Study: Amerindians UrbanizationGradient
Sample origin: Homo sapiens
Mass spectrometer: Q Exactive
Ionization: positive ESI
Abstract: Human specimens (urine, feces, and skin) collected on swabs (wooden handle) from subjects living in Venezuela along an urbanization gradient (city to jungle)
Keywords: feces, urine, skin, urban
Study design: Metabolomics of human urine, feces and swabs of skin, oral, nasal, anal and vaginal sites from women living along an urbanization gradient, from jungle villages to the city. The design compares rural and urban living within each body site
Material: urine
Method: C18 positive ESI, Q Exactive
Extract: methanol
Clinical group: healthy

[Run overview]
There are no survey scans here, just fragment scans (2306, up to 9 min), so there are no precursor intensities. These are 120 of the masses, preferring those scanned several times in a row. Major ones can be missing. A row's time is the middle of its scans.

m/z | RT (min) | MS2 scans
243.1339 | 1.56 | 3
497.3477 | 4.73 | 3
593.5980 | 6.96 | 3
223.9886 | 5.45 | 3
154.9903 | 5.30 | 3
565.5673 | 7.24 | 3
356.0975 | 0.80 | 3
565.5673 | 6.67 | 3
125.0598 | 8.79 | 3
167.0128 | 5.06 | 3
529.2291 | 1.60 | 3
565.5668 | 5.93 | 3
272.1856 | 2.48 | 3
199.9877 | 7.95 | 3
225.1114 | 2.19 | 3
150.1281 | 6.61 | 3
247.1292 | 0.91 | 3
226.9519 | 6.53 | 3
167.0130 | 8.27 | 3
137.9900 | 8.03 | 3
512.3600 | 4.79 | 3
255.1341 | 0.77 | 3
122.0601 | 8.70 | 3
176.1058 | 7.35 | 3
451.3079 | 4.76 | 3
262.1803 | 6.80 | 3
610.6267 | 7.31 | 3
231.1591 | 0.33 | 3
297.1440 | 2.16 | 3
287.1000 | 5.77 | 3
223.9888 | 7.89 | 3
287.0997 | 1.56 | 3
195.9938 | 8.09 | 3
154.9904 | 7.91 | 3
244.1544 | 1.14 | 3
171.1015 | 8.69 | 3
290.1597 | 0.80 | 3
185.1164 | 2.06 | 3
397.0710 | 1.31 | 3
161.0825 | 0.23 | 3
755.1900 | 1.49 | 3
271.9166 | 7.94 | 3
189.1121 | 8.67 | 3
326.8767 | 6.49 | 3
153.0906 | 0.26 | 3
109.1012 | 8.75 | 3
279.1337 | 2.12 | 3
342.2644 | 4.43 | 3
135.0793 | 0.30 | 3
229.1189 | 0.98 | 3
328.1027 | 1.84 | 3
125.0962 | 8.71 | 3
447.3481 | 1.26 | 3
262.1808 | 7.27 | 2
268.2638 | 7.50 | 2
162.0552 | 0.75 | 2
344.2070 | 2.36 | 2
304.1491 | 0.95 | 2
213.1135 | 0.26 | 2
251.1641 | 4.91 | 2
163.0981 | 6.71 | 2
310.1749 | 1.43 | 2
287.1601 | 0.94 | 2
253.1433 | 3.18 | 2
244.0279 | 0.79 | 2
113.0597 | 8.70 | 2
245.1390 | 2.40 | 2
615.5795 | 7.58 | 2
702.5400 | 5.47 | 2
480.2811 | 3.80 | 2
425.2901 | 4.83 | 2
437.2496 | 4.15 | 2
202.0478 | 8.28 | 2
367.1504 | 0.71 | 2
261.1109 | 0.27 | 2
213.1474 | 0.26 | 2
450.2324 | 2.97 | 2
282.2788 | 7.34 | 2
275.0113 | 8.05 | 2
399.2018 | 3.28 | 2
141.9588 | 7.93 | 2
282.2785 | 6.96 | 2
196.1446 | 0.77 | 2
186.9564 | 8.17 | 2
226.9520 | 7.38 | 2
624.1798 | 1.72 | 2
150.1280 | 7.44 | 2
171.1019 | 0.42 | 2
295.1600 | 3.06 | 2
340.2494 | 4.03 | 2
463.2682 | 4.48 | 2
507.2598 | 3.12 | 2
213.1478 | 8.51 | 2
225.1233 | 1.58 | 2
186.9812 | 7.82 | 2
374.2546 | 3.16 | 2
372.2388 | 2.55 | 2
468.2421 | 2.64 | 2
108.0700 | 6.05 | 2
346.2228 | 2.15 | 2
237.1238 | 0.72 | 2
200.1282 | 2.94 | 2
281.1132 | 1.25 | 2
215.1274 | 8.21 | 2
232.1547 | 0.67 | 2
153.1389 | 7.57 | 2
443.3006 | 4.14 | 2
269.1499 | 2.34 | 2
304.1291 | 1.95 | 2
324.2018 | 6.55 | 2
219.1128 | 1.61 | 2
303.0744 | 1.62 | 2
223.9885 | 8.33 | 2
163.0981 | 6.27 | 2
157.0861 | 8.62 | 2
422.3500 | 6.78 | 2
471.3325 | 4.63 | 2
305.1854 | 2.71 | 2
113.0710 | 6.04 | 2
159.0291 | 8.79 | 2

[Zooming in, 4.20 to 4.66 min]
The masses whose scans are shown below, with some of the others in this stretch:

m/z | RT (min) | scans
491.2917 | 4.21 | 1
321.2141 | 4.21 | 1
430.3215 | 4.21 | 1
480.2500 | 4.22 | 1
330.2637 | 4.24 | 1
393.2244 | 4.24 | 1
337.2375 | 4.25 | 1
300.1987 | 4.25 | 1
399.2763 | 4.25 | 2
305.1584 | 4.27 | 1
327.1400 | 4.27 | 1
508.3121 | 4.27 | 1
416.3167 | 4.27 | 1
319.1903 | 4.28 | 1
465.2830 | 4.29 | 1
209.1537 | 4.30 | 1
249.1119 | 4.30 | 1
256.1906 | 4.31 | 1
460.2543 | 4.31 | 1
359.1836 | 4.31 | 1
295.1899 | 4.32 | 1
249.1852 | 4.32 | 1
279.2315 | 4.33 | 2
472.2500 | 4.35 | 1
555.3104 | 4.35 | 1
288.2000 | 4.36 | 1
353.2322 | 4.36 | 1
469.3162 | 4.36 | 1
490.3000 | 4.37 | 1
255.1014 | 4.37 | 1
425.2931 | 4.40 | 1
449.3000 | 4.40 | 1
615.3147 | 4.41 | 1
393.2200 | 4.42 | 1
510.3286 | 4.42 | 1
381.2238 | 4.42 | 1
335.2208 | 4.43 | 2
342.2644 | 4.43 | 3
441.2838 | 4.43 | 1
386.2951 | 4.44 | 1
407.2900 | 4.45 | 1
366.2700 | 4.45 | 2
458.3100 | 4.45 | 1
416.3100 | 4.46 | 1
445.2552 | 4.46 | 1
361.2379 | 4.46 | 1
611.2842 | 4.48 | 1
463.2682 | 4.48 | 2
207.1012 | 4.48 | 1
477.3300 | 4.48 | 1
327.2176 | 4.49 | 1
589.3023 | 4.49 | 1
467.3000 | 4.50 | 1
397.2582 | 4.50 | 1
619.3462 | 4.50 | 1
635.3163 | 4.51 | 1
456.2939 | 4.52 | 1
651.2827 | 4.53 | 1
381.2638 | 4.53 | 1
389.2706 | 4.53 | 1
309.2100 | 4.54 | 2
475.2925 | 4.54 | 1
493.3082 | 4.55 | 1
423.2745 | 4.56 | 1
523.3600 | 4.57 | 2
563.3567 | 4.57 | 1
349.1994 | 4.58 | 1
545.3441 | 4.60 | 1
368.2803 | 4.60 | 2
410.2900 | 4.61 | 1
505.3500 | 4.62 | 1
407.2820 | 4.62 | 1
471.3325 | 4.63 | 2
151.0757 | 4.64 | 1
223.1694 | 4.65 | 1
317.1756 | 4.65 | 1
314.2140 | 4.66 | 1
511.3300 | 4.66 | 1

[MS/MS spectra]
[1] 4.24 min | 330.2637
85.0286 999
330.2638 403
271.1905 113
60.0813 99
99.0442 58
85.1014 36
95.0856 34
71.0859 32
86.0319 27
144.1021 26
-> [M+H]+ of CAR 11:0, C18H35NO4 (rule-based lipid annotation). The spectrum gives chain length, not branching or attachment site.
Assigned peaks: 60.0813 C3H10N+; 85.0286 C4H5O2+; 99.0442 C5H7O2+; 271.1905 C15H27O4+ loss of C3H9N; 330.2638 C18H36NO4+ precursor

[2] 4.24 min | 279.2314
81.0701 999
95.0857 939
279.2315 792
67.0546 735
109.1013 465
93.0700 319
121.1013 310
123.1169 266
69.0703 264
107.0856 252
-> The ion is C18H31O2+. (p = 1.00).
Assigned peaks: 67.0546 C5H7+; 69.0703 C5H9+; 81.0701 C6H9+; 93.0700 C7H9+; 95.0857 C7H11+; 107.0856 C8H11+; 109.1013 C8H13+; 121.1013 C9H13+; 123.1169 C9H15+; 279.2315 C18H31O2+ precursor

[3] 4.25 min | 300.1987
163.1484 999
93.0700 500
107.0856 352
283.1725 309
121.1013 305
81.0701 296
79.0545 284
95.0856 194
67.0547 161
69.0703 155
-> The ion is C16H30NO2S+. (p = 0.93).
Assigned peaks: 67.0547 C5H7+; 69.0703 C5H9+; 79.0545 C6H7+; 81.0701 C6H9+; 93.0700 C7H9+; 95.0856 C7H11+; 107.0856 C8H11+; 121.1013 C9H13+; 163.1484 C12H19+; 283.1725 C16H27O2S+ loss of NH3

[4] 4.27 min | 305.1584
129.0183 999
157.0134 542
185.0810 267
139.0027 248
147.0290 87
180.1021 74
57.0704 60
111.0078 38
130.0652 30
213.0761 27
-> [M+H]+ of C14H24O7; a weak lead is 5-butoxy-3-butoxycarbonyl-3-hydroxy-5-oxopentanoic acid, CCCCOC(=O)CC(O)(CC(=O)O)C(=O)OCCCC or something close to it. (p = 0.52). Likely class: Carboxylic acids and derivatives.
Assigned peaks: 57.0704 C4H9+; 129.0183 C5H5O4+; 147.0290 C5H7O5+; 157.0134 C6H5O5+; 185.0810 C9H13O4+
Candidates for C14H24O7 [M+H]+, with the chance of each: 5-butoxy-3-butoxycarbonyl-3-hydroxy-5-oxopentanoic acid, CCCCOC(=O)CC(O)(CC(=O)O)C(=O)OCCCC, p=0.36; 1,3-Dibutyl citrate, CCCCOC(=O)CC(O)(CC(=O)OCCCC)C(=O)O, p=0.22; CCCCOC(=O)CC(O)(CC(=O)OCC)C(=O)OCC, p=0.03; none of these, p=0.39

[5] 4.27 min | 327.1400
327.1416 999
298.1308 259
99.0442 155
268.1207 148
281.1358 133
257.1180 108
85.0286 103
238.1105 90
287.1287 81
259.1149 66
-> Appears at about the same time as scan 4, and the two masses fit one molecule, C14H24O7, as [M+H]+ there and [M+Na]+ here. The ion is then C14H24NaO7+.

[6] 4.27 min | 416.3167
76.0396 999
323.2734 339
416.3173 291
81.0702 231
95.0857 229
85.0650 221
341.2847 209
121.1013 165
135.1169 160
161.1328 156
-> The ion is C26H42NO3+. (p = 1.00).
Assigned peaks: 76.0396 C2H6NO2+; 81.0702 C6H9+; 85.0650 C5H9O+; 95.0857 C7H11+; 121.1013 C9H13+; 135.1169 C10H15+; 161.1328 C12H17+; 323.2734 C24H35+ loss of C2H7NO3; 341.2847 C24H37O+ loss of C2H5NO2; 416.3173 C26H42NO3+ precursor

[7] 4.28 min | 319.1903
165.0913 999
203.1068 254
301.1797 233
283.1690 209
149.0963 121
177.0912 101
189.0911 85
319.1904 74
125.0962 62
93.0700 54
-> The ion is C19H27O4+. (p = 1.00).
Assigned peaks: 93.0700 C7H9+; 125.0962 C8H13O+; 149.0963 C10H13O+; 165.0913 C10H13O2+; 177.0912 C11H13O2+; 189.0911 C12H13O2+; 203.1068 C13H15O2+; 283.1690 C19H23O2+ loss of 2 H2O; 301.1797 C19H25O3+ loss of H2O; 319.1904 C19H27O4+ precursor

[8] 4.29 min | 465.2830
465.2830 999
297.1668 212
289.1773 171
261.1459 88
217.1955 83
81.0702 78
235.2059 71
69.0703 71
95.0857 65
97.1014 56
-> Ion formula probably C24H42NaO7+. Another ion of the same compound would help confirm this. (p = 0.53).
Assigned peaks: 69.0703 C5H9+; 81.0702 C6H9+; 95.0857 C7H11+; 97.1014 C7H13+; 217.1955 C16H25+; 235.2059 C16H27O+; 261.1459 C14H22NaO3+; 289.1773 C16H26NaO3+; 297.1668 C14H26NaO5+; 465.2830 C24H42NaO7+ precursor

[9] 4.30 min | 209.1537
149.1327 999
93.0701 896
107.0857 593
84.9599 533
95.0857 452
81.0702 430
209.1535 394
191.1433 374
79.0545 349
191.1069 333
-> The ion is C13H21O2+. (p = 1.00).
Assigned peaks: 79.0545 C6H7+; 81.0702 C6H9+; 93.0701 C7H9+; 95.0857 C7H11+; 107.0857 C8H11+; 149.1327 C11H17+ loss of C2H4O2; 191.1433 C13H19O+ loss of H2O; 209.1535 C13H21O2+ precursor

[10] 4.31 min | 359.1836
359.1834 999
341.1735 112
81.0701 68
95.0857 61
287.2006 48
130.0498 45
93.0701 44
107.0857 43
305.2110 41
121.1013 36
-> Likely formula C19H28O5 ([M+Na]+, ion C19H28NaO5+). (p = 0.70).
Assigned peaks: 81.0701 C6H9+; 93.0701 C7H9+; 95.0857 C7H11+; 107.0857 C8H11+; 121.1013 C9H13+; 341.1735 C19H26NaO4+ loss of H2O; 359.1834 C19H28NaO5+ precursor

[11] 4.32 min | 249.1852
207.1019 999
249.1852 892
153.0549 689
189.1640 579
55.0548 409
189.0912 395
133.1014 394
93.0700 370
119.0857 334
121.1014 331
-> The ion is C16H25O2+. (p = 1.00).
Assigned peaks: 55.0548 C4H7+; 93.0700 C7H9+; 119.0857 C9H11+; 121.1014 C9H13+; 133.1014 C10H13+; 189.1640 C14H21+ loss of C2H4O2; 249.1852 C16H25O2+ precursor

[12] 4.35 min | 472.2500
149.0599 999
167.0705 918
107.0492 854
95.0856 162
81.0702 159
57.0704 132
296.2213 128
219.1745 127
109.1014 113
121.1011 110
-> By mass alone: 121.1011 C9H13+, 109.1014 C8H13+, 95.0856 C7H11+, 81.0702 C6H9+, 57.0704 C4H9+. Formula candidates: C30H34NO4+, score 0.21. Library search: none.

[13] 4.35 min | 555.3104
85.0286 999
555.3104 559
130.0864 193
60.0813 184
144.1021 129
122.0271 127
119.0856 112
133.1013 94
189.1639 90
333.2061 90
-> By mass alone: 133.1013 C10H13+, 119.0856 C9H11+, 85.0286 C4H5O2+, 60.0813 C3H10N+. Often a marker: 85.0286 (the acylcarnitine marker); isomers are possible. Formula candidates: C28H47N2O7S+, score 0.20. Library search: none.

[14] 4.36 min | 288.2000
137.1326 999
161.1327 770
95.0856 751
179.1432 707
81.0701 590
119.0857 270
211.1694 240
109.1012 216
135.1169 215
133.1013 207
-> Ion formula probably C15H30NO2S+. (p = 0.59).
Assigned peaks: 81.0701 C6H9+; 95.0856 C7H11+; 109.1012 C8H13+; 119.0857 C9H11+; 133.1013 C10H13+; 135.1169 C10H15+; 137.1326 C10H17+; 161.1327 C12H17+; 179.1432 C12H19O+; 211.1694 C13H23O2+ loss of C2H7NS

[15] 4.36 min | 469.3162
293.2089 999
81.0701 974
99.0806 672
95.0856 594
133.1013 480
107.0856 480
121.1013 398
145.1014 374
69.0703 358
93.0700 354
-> Ion formula probably C26H45O7+. Another ion of the same compound would help confirm this. (p = 0.76).
Assigned peaks: 69.0703 C5H9+; 81.0701 C6H9+; 93.0700 C7H9+; 95.0856 C7H11+; 99.0806 C6H11O+; 107.0856 C8H11+; 121.1013 C9H13+; 133.1013 C10H13+; 145.1014 C11H13+

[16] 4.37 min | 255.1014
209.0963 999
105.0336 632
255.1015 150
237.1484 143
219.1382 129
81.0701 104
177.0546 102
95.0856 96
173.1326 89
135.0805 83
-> [M+H]+ of C16H14O3, probably Ketoprofen, CC(C(=O)O)c1cccc(C(=O)c2ccccc2)c1. (p = 0.70).
Assigned peaks: 81.0701 C6H9+; 105.0336 C7H5O+ benzoyl; 135.0805 C9H11O+; 177.0546 C10H9O3+ (*C(=O)c1cccc(C(C)C(=O)O)c1); 209.0963 C15H13O+ loss of CH2O2; 255.1015 C16H15O3+ precursor
Candidates for C16H14O3 [M+H]+, with the chance of each: Ketoprofen, CC(C(=O)O)c1cccc(C(=O)c2ccccc2)c1, p=0.70; none of these, p=0.30

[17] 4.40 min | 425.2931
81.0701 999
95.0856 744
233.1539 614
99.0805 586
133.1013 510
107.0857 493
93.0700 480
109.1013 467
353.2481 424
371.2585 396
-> Likely formula C24H40O6 ([M+H]+, ion C24H41O6+). (p = 0.76).
Assigned peaks: 81.0701 C6H9+; 93.0700 C7H9+; 95.0856 C7H11+; 99.0805 C6H11O+; 107.0857 C8H11+; 109.1013 C8H13+; 133.1013 C10H13+; 233.1539 C15H21O2+; 353.2481 C24H33O2+; 371.2585 C24H35O3+ loss of 3 H2O
Candidates for C24H40O6 [M+H]+, with the chance of each: muqubilone, CC(=O)CCCC(C)(C)C(=O)CCC(C)=CCCC1(C)CCC(C(C)C(=O)O)OO1, p=0.23; CCC1C(CCCCCCC2(C)CC(C)(CC(=O)O)OO2)C2C(O)C(O)C=C(C)C12, p=0.04; none of these, p=0.73

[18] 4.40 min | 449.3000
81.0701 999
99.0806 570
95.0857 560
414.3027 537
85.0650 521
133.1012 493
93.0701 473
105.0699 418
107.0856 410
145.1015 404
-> Ion formula probably C23H42N2NaO5+. Another ion of the same compound would help confirm this. (p = 0.63).
Assigned peaks: 81.0701 C6H9+; 85.0650 C5H9O+; 93.0701 C7H9+; 95.0857 C7H11+; 99.0806 C6H11O+; 105.0699 C8H9+; 107.0856 C8H11+; 133.1012 C10H13+; 145.1015 C11H13+

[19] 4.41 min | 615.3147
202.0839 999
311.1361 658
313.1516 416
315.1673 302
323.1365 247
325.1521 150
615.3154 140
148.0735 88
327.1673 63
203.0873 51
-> Likely formula C33H44N4O6 ([M+Na]+, ion C33H44N4NaO6+). (p = 0.88). Likely class: Tetrapyrroles and derivatives.
Assigned peaks: 148.0735 C7H11NNaO+; 202.0839 C10H13NNaO2+; 615.3154 C33H44N4NaO6+ precursor
Candidates for C33H44N4O6 [M+Na]+, with the chance of each: CCC1=C(C)C(Cc2[nH]c(Cc3[nH]c(CC4NC(=O)C(CC)=C4C)c(C)c3CCC(=O)O)c(CCC(=O)O)c2C)NC1=O, p=0.27; Urobilinogen, CCC1=C(C)C(Cc2[nH]c(Cc3[nH]c(CC4NC(=O)C(C)=C4CC)c(C)c3CCC(=O)O)c(CCC(=O)O)c2C)NC1=O, p=0.26; none of these, p=0.47

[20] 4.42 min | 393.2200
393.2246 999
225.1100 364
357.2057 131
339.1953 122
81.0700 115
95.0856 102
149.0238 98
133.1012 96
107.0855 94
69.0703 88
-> By mass alone: 133.1012 C10H13+, 107.0855 C8H11+, 95.0856 C7H11+, 81.0700 C6H9+, 69.0703 C5H9+. No confident formula. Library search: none.

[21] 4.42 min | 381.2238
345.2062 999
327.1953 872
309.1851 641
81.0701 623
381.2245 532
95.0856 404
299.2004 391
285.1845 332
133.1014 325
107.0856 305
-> Ion formula probably C19H34NaO6+. Another ion of the same compound would help confirm this. (p = 0.73).
Assigned peaks: 81.0701 C6H9+; 95.0856 C7H11+; 107.0856 C8H11+; 133.1014 C10H13+; 285.1845 C19H25O2+; 381.2245 C19H34NaO6+ precursor

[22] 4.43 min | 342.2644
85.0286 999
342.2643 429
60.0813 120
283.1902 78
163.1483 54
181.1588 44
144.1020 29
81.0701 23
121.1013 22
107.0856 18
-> [M+H]+ of CAR 12:1, C19H35NO4 (rule-based lipid annotation). Double-bond position and branching are not determined.
Assigned peaks: 60.0813 C3H10N+; 85.0286 C4H5O2+; 163.1483 C12H19+; 181.1588 C12H21O+; 283.1902 C16H27O4+ loss of C3H9N; 342.2643 C19H36NO4+ precursor

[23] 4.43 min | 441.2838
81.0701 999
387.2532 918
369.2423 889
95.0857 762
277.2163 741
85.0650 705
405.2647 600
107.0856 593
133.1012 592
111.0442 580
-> Likely formula C24H40O7 ([M+H]+, ion C24H41O7+). (p = 0.89).
Assigned peaks: 81.0701 C6H9+; 85.0650 C5H9O+; 95.0857 C7H11+; 107.0856 C8H11+; 111.0442 C6H7O2+; 133.1012 C10H13+; 277.2163 C18H29O2+; 369.2423 C24H33O3+; 387.2532 C24H35O4+ loss of 3 H2O; 405.2647 C24H37O5+ loss of 2 H2O

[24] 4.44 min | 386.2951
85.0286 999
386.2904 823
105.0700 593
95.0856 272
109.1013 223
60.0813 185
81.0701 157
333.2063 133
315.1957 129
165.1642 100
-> By mass alone: 165.1642 C12H21+, 109.1013 C8H13+, 105.0700 C8H9+, 95.0856 C7H11+, 85.0286 C4H5O2+, 81.0701 C6H9+, 60.0813 C3H10N+. Often a marker: 85.0286 (the acylcarnitine marker); isomers are possible. No confident formula. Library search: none.

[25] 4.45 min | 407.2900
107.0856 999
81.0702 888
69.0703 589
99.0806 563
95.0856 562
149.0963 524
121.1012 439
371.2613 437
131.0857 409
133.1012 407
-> Ion formula probably C23H39N2O4+. Another ion of the same compound would help confirm this. (p = 0.89).
Assigned peaks: 69.0703 C5H9+; 81.0702 C6H9+; 95.0856 C7H11+; 99.0806 C6H11O+; 107.0856 C8H11+; 121.1012 C9H13+; 131.0857 C10H11+; 133.1012 C10H13+; 149.0963 C10H13O+

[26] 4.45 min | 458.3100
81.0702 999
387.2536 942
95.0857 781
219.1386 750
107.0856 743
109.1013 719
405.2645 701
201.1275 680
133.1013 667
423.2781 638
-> Appears at about the same time as scan 23, and together they fit one molecule, C24H40O7, as [M+H]+ there and [M+NH4]+ here. That would make the ion C24H44NO7+.
Assigned peaks: 81.0702 C6H9+; 95.0857 C7H11+; 107.0856 C8H11+; 109.1013 C8H13+; 133.1013 C10H13+; 201.1275 C14H17O+; 219.1386 C14H19O2+; 387.2536 C24H35O4+; 405.2645 C24H37O5+ loss of 2 H2O + NH3

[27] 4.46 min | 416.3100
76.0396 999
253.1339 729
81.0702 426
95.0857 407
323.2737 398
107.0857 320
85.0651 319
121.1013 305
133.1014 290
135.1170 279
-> By mass alone: 135.1170 C10H15+, 133.1014 C10H13+, 121.1013 C9H13+, 107.0857 C8H11+, 95.0857 C7H11+, 85.0651 C5H9O+, 81.0702 C6H9+, 76.0396 C2H6NO2+. No confident formula. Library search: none.

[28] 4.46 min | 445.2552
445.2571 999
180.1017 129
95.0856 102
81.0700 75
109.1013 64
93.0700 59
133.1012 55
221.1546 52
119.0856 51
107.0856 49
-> Ion formula probably C24H38NaO6+. Another ion of the same compound would help confirm this. (p = 0.65).
Assigned peaks: 81.0700 C6H9+; 93.0700 C7H9+; 95.0856 C7H11+; 107.0856 C8H11+; 109.1013 C8H13+; 119.0856 C9H11+; 133.1012 C10H13+; 221.1546 C14H21O2+; 445.2571 C24H38NaO6+ precursor

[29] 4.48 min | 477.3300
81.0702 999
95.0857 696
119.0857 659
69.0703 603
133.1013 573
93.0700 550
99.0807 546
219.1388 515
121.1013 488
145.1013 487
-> By mass alone: 145.1013 C11H13+, 133.1013 C10H13+, 121.1013 C9H13+, 119.0857 C9H11+, 99.0807 C6H11O+, 95.0857 C7H11+, 93.0700 C7H9+, 81.0702 C6H9+, 69.0703 C5H9+. Formula candidates: C27H45N2O5+, score 0.11. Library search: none.

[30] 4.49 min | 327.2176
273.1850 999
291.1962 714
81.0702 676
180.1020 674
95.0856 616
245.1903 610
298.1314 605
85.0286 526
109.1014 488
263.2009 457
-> Ion formula probably C18H31O5+. (p = 0.72).
Assigned peaks: 81.0702 C6H9+; 85.0286 C4H5O2+; 95.0856 C7H11+; 109.1014 C8H13+; 245.1903 C17H25O+; 263.2009 C17H27O2+ loss of CH2O2 + H2O; 273.1850 C18H25O2+ loss of 3 H2O; 291.1962 C18H27O3+ loss of 2 H2O

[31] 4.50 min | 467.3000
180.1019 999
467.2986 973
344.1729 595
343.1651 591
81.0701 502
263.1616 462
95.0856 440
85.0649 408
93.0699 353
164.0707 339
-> Ion formula probably C26H43O7+. Another ion of the same compound would help confirm this. (p = 0.83).
Assigned peaks: 81.0701 C6H9+; 85.0649 C5H9O+; 93.0699 C7H9+; 95.0856 C7H11+; 467.2986 C26H43O7+ precursor

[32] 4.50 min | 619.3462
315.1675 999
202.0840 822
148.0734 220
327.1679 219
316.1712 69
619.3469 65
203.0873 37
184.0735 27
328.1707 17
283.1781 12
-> [M+Na]+ of C33H48N4O6, probably Stercobilinogen, CCC1C(=O)NC(Cc2[nH]c(Cc3[nH]c(CC4NC(=O)C(C)C4CC)c(C)c3CCC(=O)O)c(CCC(=O)O)c2C)C1C. (p = 0.77).
Assigned peaks: 148.0734 C7H11NNaO+; 202.0840 C10H13NNaO2+; 619.3469 C33H48N4NaO6+ precursor
Candidates for C33H48N4O6 [M+Na]+, with the chance of each: Stercobilinogen, CCC1C(=O)NC(Cc2[nH]c(Cc3[nH]c(CC4NC(=O)C(C)C4CC)c(C)c3CCC(=O)O)c(CCC(=O)O)c2C)C1C, p=0.77; none of these, p=0.23

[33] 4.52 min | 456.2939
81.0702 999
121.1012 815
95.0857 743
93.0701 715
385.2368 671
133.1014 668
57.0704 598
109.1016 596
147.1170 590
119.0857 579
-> Ion formula probably C24H42NO7+. A better scan would help confirm this. (p = 0.71).
Assigned peaks: 57.0704 C4H9+; 81.0702 C6H9+; 93.0701 C7H9+; 95.0857 C7H11+; 109.1016 C8H13+; 119.0857 C9H11+; 121.1012 C9H13+; 133.1014 C10H13+; 147.1170 C11H15+; 385.2368 C24H33O4+

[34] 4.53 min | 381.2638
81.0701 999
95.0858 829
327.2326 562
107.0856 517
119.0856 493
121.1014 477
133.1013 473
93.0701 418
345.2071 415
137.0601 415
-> Likely formula C22H36O5 ([M+H]+, ion C22H37O5+). (p = 0.75).
Assigned peaks: 81.0701 C6H9+; 93.0701 C7H9+; 95.0858 C7H11+; 107.0856 C8H11+; 119.0856 C9H11+; 121.1014 C9H13+; 133.1013 C10H13+; 137.0601 C8H9O2+; 327.2326 C22H31O2+ loss of 3 H2O

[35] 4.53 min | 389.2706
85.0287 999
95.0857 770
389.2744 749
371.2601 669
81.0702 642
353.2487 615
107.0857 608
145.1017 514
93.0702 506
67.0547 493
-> Mass differences fit H2O to 371.2601, 2 H2O to 353.2487. By mass alone: 145.1017 C11H13+, 107.0857 C8H11+, 95.0857 C7H11+, 93.0702 C7H9+, 85.0287 C4H5O2+, 81.0702 C6H9+, 67.0547 C5H7+. No confident formula. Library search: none.

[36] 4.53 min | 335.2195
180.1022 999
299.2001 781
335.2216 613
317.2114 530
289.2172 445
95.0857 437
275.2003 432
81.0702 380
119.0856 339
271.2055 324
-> Likely formula C18H32O4 ([M+Na]+, ion C18H32NaO4+). A better scan would help confirm this. (p = 0.81).
Assigned peaks: 81.0702 C6H9+; 95.0857 C7H11+; 119.0856 C9H11+; 275.2003 C18H27O2+; 335.2216 C18H32NaO4+ precursor

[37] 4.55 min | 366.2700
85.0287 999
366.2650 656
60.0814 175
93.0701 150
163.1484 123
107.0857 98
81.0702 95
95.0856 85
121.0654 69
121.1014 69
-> By mass alone: 163.1484 C12H19+, 121.1014 C9H13+, 121.0654 C8H9O+, 107.0857 C8H11+, 95.0856 C7H11+, 93.0701 C7H9+, 85.0287 C4H5O2+, 81.0702 C6H9+, 60.0814 C3H10N+. Often a marker: 85.0287 (the acylcarnitine marker); isomers are possible. No confident formula. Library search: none.

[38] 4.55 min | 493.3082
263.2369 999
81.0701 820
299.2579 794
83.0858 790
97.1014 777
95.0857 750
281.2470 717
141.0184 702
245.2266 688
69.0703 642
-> By mass alone: 97.1014 C7H13+, 95.0857 C7H11+, 83.0858 C6H11+, 81.0701 C6H9+, 69.0703 C5H9+. Formula candidates: C28H46O5P+, score 0.30; C27H45N2O4S+, score 0.09. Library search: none.

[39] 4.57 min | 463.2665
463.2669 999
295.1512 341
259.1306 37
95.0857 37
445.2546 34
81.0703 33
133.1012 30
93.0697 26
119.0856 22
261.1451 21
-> Formula candidates: C24H40NaO7+, score 0.56; C21H39N2O9+, score 0.31. If right, neutral C24H40O7, [M+Na]+. Assuming C24H40NaO7+: peaks explained: 445.2546 C24H38NaO6+, 295.1512 C14H24NaO5+, 261.1451 C14H22NaO3+, 259.1306 C14H20NaO3+, 133.1012 C10H13+, 119.0856 C9H11+, 95.0857 C7H11+, 93.0697 C7H9+, 81.0703 C6H9+. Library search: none.

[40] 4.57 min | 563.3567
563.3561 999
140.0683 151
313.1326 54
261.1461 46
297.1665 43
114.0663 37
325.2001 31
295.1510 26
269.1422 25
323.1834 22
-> No confident formula. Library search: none.

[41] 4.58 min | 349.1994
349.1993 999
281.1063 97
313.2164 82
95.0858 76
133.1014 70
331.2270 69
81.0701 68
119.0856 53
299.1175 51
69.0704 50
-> Ion formula probably C20H29O5+. A better scan would help confirm this. (p = 0.76).
Assigned peaks: 69.0704 C5H9+; 81.0701 C6H9+; 95.0858 C7H11+; 119.0856 C9H11+; 133.1014 C10H13+; 349.1993 C20H29O5+ precursor

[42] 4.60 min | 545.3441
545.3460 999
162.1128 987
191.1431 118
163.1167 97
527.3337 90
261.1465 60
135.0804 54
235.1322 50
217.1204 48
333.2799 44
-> By mass alone: 162.1128 C7H16NO3+. No confident formula. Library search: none.

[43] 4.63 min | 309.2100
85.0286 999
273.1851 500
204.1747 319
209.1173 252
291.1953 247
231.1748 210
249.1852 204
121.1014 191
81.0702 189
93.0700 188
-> By mass alone: 121.1014 C9H13+, 93.0700 C7H9+, 85.0286 C4H5O2+, 81.0702 C6H9+. No confident formula. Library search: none.

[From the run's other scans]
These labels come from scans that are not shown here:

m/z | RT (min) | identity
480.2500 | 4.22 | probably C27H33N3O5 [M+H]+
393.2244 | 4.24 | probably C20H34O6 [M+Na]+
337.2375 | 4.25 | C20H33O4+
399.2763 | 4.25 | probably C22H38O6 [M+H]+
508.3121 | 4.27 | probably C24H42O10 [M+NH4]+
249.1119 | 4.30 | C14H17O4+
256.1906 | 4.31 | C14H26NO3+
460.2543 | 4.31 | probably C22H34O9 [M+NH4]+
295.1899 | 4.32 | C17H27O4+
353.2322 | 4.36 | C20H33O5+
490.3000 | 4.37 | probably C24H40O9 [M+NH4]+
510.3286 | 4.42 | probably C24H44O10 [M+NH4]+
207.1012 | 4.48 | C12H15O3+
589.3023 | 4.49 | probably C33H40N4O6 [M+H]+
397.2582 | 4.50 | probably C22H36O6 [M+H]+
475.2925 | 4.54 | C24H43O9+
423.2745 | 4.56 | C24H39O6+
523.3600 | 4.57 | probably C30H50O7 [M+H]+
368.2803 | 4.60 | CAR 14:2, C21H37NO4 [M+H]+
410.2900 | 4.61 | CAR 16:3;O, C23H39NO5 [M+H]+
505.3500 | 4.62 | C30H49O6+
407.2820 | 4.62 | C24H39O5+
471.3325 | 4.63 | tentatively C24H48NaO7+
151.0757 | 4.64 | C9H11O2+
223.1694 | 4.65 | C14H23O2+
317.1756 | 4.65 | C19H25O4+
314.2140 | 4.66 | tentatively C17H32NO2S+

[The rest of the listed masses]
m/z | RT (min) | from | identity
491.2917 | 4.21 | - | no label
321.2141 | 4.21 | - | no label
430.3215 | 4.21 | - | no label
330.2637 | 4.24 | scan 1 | CAR 11:0, C18H35NO4 [M+H]+
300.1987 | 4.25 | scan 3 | C16H30NO2S+
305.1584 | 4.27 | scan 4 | tentatively 5-butoxy-3-butoxycarbonyl-3-hydroxy-5-oxopentanoic acid or an isomer, C14H24O7 [M+H]+
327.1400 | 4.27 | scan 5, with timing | probably [M+Na]+ of the molecule that gives 305.1584 (C14H24O7)
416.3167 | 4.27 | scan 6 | C26H42NO3+
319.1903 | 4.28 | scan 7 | C19H27O4+
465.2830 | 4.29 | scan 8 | tentatively C24H42NaO7+
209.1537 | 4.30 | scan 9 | C13H21O2+
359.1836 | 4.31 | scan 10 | probably C19H28O5 [M+Na]+
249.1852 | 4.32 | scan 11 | C16H25O2+
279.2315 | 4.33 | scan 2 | C18H31O2+
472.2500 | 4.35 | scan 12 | no label
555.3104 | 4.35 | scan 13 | no label
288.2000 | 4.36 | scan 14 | tentatively C15H30NO2S+
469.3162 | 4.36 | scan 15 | tentatively C26H45O7+
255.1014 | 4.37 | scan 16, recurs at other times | likely Ketoprofen, C16H14O3 [M+H]+ (perhaps background, or a peak's tail)
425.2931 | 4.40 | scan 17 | probably C24H40O6 [M+H]+
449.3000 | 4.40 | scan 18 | tentatively C23H42N2NaO5+
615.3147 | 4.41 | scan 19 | probably C33H44N4O6 [M+Na]+
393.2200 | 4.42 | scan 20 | no label
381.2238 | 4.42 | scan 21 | tentatively C19H34NaO6+
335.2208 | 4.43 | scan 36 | probably C18H32O4 [M+Na]+
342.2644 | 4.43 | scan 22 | CAR 12:1, C19H35NO4 [M+H]+
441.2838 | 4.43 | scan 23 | probably C24H40O7 [M+H]+
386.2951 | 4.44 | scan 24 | no label
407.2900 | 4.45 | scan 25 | tentatively C23H39N2O4+
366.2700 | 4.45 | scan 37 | no label
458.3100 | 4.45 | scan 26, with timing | probably [M+NH4]+ of the molecule that gives 441.2838 (C24H40O7)
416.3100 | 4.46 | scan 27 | no label
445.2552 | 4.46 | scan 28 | tentatively C24H38NaO6+
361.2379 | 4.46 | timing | probably [M+H-2H2O]+ of the molecule that gives 397.2582 (C22H36O6)
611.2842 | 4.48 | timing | probably [M+Na]+ of the molecule that gives 589.3023 (C33H40N4O6)
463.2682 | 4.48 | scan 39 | no label
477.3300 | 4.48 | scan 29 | no label
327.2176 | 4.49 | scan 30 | tentatively C18H31O5+
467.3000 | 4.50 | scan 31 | tentatively C26H43O7+
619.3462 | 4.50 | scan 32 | likely Stercobilinogen, C33H48N4O6 [M+Na]+
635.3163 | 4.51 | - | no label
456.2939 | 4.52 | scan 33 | tentatively C24H42NO7+
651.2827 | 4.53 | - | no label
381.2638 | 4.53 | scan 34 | probably C22H36O5 [M+H]+
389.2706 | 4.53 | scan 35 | no label
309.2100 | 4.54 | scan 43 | no label
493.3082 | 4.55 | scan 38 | no label
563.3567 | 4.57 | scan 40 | no label
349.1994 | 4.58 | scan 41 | tentatively C20H29O5+
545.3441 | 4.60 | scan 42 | no label
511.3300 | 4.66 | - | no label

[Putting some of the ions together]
- At 4.27 min, 2 masses probably come from one molecule, tentatively 5-butoxy-3-butoxycarbonyl-3-hydroxy-5-oxopentanoic acid or an isomer (C14H24O7): 305.1584 [M+H]+ and 327.1400 [M+Na]+.
- At 4.43 min, 2 masses probably come from one molecule, C24H40O7: 441.2838 [M+H]+ and 458.3100 [M+NH4]+.
- At 4.49 min, 2 masses probably come from one molecule, C33H40N4O6: 589.3023 [M+H]+ and 611.2842 [M+Na]+.
- At 4.50 min, 2 masses probably come from one molecule, C22H36O6: 397.2582 [M+H]+ and 361.2379 [M+H-2H2O]+.